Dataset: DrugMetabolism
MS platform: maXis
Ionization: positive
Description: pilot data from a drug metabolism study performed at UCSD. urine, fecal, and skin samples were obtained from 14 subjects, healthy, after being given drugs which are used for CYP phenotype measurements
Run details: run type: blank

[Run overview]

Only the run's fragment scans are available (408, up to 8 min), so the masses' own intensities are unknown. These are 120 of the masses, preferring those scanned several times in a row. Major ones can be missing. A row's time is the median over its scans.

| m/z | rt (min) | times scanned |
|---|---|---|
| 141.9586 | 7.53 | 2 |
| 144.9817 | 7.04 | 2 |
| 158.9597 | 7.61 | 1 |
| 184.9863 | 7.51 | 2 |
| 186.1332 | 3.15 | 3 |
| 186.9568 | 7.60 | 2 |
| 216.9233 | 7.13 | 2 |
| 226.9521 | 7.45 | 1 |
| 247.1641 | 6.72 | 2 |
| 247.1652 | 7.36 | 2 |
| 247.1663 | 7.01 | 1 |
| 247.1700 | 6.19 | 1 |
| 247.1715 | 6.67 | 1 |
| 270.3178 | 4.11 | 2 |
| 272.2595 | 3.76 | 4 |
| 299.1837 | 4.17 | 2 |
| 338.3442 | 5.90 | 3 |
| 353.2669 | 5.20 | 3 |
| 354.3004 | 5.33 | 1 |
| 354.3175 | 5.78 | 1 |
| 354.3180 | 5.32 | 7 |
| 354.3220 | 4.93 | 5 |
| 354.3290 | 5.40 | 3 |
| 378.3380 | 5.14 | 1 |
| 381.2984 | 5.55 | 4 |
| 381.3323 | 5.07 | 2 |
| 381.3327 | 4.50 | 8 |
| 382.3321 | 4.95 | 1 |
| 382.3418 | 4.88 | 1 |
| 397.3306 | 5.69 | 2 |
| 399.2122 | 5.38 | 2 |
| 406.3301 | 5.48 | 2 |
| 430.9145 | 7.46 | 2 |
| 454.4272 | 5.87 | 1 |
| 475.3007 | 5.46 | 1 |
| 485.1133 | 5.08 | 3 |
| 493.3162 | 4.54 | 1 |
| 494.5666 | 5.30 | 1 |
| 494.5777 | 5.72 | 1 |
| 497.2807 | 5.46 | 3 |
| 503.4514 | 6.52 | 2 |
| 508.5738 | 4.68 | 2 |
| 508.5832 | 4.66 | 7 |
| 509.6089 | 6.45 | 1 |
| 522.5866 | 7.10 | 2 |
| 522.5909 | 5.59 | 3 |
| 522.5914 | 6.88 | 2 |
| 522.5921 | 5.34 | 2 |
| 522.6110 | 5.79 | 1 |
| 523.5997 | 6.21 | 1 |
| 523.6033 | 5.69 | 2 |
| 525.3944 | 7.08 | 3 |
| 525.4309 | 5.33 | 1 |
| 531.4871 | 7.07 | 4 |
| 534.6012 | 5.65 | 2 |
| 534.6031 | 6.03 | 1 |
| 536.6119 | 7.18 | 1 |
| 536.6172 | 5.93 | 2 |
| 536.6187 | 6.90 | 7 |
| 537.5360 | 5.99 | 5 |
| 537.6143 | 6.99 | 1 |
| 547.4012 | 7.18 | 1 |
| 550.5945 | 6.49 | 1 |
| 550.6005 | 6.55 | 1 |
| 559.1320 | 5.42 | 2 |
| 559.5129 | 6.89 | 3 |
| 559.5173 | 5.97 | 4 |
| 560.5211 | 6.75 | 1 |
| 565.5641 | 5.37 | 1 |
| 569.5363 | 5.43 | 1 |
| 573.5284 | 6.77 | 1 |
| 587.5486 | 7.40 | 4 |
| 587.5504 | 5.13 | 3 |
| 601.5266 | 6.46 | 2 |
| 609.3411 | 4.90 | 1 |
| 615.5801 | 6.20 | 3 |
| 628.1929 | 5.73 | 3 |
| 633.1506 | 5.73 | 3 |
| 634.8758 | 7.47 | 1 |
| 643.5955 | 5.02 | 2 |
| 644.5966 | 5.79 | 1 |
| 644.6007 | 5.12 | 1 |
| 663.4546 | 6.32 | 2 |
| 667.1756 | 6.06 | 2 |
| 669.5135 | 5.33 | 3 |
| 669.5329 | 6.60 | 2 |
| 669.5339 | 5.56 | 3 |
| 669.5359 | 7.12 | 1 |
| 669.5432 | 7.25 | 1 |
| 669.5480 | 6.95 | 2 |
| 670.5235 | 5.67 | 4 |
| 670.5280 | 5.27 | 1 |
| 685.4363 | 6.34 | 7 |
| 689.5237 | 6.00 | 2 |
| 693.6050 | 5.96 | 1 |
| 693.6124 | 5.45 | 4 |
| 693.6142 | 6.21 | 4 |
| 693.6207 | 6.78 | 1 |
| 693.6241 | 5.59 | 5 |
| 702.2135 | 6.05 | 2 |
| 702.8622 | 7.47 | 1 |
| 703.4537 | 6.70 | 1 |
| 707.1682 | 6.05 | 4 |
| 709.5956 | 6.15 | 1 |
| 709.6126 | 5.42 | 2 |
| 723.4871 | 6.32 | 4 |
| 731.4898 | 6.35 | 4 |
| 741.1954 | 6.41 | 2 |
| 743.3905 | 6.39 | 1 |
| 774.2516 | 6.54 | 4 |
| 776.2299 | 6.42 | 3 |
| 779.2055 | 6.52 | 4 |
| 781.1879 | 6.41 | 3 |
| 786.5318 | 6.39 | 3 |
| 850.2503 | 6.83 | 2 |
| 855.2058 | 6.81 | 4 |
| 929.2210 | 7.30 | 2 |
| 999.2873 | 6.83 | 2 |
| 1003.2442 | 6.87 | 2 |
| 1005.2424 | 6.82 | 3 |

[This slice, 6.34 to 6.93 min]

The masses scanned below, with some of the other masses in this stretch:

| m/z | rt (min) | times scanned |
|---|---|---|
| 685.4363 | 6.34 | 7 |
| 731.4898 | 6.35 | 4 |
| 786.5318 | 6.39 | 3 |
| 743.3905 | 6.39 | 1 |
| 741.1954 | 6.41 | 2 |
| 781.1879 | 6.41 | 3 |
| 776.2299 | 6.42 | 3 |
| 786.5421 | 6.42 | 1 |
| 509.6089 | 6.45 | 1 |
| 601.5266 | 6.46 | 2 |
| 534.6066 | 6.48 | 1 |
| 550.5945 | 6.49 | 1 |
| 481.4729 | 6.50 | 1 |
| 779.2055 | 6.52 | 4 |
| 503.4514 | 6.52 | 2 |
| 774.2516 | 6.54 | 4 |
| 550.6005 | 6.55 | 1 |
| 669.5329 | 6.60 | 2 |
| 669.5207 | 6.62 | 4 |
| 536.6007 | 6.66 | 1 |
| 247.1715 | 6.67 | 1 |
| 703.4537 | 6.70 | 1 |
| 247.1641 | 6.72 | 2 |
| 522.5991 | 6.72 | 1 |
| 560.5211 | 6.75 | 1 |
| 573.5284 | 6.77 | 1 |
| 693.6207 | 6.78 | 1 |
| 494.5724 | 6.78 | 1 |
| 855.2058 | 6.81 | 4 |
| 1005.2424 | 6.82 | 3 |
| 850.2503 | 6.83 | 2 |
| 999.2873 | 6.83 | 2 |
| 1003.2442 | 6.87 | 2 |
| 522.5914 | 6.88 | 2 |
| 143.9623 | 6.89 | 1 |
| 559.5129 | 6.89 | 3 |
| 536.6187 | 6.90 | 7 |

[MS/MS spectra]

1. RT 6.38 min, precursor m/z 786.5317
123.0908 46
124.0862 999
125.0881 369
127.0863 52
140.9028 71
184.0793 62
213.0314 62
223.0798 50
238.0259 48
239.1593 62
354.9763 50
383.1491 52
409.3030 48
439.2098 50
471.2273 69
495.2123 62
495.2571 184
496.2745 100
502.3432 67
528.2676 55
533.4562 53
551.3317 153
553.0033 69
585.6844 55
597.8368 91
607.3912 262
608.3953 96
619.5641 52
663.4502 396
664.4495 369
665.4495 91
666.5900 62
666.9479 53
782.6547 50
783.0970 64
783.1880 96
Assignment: Best ion formula, uncertain: C42H77NO10P+. This scan alone may not settle the call.
Assigned peaks: 665.4495 = C38H66O7P+; 619.5641 = C40H75O4+; 607.3912 = C31H60O9P+; 551.3317 = C27H52O9P+; 533.4562 = C34H61O4+; 528.2676 = C26H43NO8P+; 502.3432 = C23H53NO8P+; 383.1491 = C22H23O6+; 223.0798 = C8H15O7+; 184.0793 = C5H14NO6+

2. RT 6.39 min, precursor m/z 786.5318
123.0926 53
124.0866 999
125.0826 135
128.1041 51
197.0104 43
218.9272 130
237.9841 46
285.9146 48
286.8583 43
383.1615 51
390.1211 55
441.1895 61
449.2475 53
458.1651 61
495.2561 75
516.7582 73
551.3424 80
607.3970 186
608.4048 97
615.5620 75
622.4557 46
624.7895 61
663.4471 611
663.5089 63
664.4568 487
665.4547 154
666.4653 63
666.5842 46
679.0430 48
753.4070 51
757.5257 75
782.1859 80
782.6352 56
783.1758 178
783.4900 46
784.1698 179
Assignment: Best ion formula, uncertain: C42H77NO10P+. This scan alone may not settle the call.
Assigned peaks: 663.5089 = C40H72O5P+; 608.4048 = C34H59NO6P+; 607.3970 = C31H60O9P+

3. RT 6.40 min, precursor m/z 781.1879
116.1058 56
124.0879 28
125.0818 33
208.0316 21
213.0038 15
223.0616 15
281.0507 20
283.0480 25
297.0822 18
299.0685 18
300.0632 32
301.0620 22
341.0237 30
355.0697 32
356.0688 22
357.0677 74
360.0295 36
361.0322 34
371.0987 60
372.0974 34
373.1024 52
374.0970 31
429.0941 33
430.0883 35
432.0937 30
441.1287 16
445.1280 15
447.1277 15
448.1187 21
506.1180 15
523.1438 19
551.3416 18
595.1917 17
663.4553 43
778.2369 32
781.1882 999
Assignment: No confident match or formula.

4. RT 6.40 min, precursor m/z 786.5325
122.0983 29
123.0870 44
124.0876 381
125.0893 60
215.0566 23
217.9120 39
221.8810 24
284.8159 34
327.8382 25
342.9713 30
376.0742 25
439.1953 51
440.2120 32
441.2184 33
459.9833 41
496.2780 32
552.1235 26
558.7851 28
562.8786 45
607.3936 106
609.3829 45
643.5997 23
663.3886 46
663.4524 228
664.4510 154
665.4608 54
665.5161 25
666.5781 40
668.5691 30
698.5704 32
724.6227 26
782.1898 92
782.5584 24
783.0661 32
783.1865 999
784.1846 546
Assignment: Best ion formula, uncertain: C42H77NO10P+. This scan alone may not settle the call. Much of the strong signal is not assigned to this ion.

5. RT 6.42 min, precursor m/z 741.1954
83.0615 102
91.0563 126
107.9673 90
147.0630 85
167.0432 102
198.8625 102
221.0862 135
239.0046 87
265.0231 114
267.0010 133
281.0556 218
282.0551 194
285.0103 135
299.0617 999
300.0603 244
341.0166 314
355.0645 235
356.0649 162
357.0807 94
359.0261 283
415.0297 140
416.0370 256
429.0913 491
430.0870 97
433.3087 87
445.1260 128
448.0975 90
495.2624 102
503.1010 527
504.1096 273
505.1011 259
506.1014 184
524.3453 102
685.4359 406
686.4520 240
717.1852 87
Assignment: Reads as siloxane background ion. This scan alone may not settle the call.

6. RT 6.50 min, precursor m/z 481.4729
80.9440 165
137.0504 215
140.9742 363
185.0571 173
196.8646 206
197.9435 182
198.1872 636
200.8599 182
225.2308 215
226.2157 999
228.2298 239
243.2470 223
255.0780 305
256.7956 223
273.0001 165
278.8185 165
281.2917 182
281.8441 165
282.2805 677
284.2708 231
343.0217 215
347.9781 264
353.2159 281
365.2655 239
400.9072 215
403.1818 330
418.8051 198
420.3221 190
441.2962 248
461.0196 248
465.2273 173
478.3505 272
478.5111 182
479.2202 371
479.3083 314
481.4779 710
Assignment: Composition C30H61N2O2+; not identified further. This scan alone may not settle the call.

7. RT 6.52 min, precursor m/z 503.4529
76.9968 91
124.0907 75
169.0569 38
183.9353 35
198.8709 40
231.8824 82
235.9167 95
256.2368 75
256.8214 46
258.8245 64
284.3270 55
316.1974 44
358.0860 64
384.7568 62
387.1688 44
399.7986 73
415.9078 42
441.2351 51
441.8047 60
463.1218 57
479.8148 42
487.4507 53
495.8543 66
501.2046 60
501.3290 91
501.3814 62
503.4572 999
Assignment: Composition C30H60N2NaO2+; not identified further. Another ion of the same compound would help confirm this.

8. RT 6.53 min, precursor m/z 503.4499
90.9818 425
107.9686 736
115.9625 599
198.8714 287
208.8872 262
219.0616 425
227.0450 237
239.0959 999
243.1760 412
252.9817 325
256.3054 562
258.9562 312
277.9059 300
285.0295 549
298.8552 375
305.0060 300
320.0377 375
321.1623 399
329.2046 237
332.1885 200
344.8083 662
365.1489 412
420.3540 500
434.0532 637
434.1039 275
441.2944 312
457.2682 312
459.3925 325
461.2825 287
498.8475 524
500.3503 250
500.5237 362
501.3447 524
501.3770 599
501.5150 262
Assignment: Best ion formula, uncertain: C30H60N2NaO2+. Another ion of the same compound would help confirm this. Much of the strong signal is not assigned to this ion.

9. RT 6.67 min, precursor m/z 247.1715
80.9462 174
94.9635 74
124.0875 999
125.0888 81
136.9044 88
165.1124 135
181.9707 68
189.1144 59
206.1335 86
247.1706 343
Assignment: Best ion formula, uncertain: C16H23O2+. This scan alone may not settle the call.

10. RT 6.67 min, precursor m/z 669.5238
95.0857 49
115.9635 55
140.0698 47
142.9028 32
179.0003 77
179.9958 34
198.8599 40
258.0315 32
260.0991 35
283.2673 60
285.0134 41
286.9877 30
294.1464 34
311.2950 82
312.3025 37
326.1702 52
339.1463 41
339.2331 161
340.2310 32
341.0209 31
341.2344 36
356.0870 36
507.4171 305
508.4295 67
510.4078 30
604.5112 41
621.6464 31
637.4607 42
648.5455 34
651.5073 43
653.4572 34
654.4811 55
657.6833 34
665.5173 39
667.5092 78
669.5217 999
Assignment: Neutral losses: H2O to 651.5073.

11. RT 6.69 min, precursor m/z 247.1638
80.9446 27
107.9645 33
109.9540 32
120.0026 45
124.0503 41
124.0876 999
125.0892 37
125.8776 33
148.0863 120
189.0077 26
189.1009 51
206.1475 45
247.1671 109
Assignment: Best ion formula, uncertain: C12H19N6+. This scan alone may not settle the call.
Assigned peaks: 247.1671 = C12H19N6+ precursor; 148.0863 = C8H10N3+ (loss of C4H9N3); 124.0876 = C6H10N3+

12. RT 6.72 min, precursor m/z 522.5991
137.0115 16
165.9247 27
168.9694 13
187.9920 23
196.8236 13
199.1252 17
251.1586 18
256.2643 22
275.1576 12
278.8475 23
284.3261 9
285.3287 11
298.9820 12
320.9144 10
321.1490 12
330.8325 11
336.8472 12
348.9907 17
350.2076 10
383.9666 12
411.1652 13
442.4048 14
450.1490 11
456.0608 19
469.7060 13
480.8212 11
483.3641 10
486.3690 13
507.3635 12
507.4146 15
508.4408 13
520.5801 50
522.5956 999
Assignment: Best ion formula, uncertain: C36H76N+. This scan alone may not settle the call.

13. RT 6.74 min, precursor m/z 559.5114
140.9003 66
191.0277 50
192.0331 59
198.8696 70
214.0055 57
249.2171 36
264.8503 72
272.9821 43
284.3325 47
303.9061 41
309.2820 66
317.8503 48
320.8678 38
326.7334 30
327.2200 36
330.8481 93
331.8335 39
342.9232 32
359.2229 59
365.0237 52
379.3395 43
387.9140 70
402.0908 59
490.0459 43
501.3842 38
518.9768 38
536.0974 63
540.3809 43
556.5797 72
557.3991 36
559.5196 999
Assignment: Best ion formula, uncertain: C34H68N2NaO2+. Another ion of the same compound would help confirm this.

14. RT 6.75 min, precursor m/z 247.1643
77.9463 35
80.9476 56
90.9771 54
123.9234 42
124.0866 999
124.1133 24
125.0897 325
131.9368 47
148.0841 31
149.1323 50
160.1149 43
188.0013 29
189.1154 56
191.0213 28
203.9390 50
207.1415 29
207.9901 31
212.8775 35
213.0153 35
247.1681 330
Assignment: Best ion formula, uncertain: C12H19N6+. This scan alone may not settle the call.
Assigned peaks: 247.1681 = C12H19N6+ precursor; 124.0866 = C6H10N3+

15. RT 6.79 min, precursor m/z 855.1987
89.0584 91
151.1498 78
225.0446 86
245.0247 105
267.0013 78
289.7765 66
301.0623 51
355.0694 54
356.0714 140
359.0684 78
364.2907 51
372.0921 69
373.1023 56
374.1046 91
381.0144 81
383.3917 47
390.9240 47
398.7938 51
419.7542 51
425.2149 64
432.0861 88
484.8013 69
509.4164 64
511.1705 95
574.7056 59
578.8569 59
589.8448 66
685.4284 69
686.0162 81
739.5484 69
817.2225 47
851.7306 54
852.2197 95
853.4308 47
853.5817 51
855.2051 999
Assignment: Reads as siloxane background ion. This scan alone may not settle the call.

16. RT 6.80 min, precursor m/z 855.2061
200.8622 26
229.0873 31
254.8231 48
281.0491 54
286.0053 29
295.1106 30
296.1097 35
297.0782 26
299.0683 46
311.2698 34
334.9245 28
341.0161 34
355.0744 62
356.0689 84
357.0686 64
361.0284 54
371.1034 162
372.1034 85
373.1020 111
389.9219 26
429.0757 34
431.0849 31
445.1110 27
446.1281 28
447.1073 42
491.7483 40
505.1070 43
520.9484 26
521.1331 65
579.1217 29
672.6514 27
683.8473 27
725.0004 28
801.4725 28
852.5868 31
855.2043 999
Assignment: Reads as siloxane background ion. This scan alone may not settle the call.

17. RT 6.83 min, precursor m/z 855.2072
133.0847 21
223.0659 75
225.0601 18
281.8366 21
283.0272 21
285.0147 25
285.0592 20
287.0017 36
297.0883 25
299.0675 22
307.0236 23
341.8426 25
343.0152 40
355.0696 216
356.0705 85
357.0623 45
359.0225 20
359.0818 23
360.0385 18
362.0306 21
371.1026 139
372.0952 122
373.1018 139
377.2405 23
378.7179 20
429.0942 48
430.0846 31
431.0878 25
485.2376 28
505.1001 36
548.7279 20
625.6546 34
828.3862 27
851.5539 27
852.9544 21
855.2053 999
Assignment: Reads as siloxane background ion. This scan alone may not settle the call.

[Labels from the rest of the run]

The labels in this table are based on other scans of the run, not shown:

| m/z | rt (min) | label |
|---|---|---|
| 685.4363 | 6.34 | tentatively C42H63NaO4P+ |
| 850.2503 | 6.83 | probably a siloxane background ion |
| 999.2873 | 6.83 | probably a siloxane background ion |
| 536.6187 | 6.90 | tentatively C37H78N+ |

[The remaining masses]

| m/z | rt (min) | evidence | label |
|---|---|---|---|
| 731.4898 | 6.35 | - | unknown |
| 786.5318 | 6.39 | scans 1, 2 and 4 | tentatively C42H77NO10P+ |
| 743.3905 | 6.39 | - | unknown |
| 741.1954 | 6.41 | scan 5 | probably a siloxane background ion |
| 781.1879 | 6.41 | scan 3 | unknown |
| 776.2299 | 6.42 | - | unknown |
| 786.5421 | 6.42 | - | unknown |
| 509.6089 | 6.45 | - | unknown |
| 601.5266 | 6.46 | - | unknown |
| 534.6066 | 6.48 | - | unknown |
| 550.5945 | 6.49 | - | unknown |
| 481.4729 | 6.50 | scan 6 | probably C30H61N2O2+ |
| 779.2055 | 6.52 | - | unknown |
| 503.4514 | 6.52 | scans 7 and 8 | probably C30H60N2NaO2+ |
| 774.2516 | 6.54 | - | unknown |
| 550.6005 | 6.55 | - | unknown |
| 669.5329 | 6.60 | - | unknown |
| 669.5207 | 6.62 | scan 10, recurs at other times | unknown (perhaps background, or a peak's tail) |
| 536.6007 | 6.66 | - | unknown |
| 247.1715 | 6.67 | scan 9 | tentatively C16H23O2+ |
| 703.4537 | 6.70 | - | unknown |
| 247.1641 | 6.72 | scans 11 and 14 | tentatively C12H19N6+ |
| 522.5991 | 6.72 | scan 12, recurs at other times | tentatively C36H76N+ (perhaps background, or a peak's tail) |
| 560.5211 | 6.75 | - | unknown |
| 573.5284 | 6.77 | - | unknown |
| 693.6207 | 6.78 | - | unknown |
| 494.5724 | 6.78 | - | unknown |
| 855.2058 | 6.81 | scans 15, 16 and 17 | probably a siloxane background ion |
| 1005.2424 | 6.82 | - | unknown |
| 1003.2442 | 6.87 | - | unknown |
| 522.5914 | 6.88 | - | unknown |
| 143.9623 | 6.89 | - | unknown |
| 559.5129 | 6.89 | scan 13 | tentatively C34H68N2NaO2+ |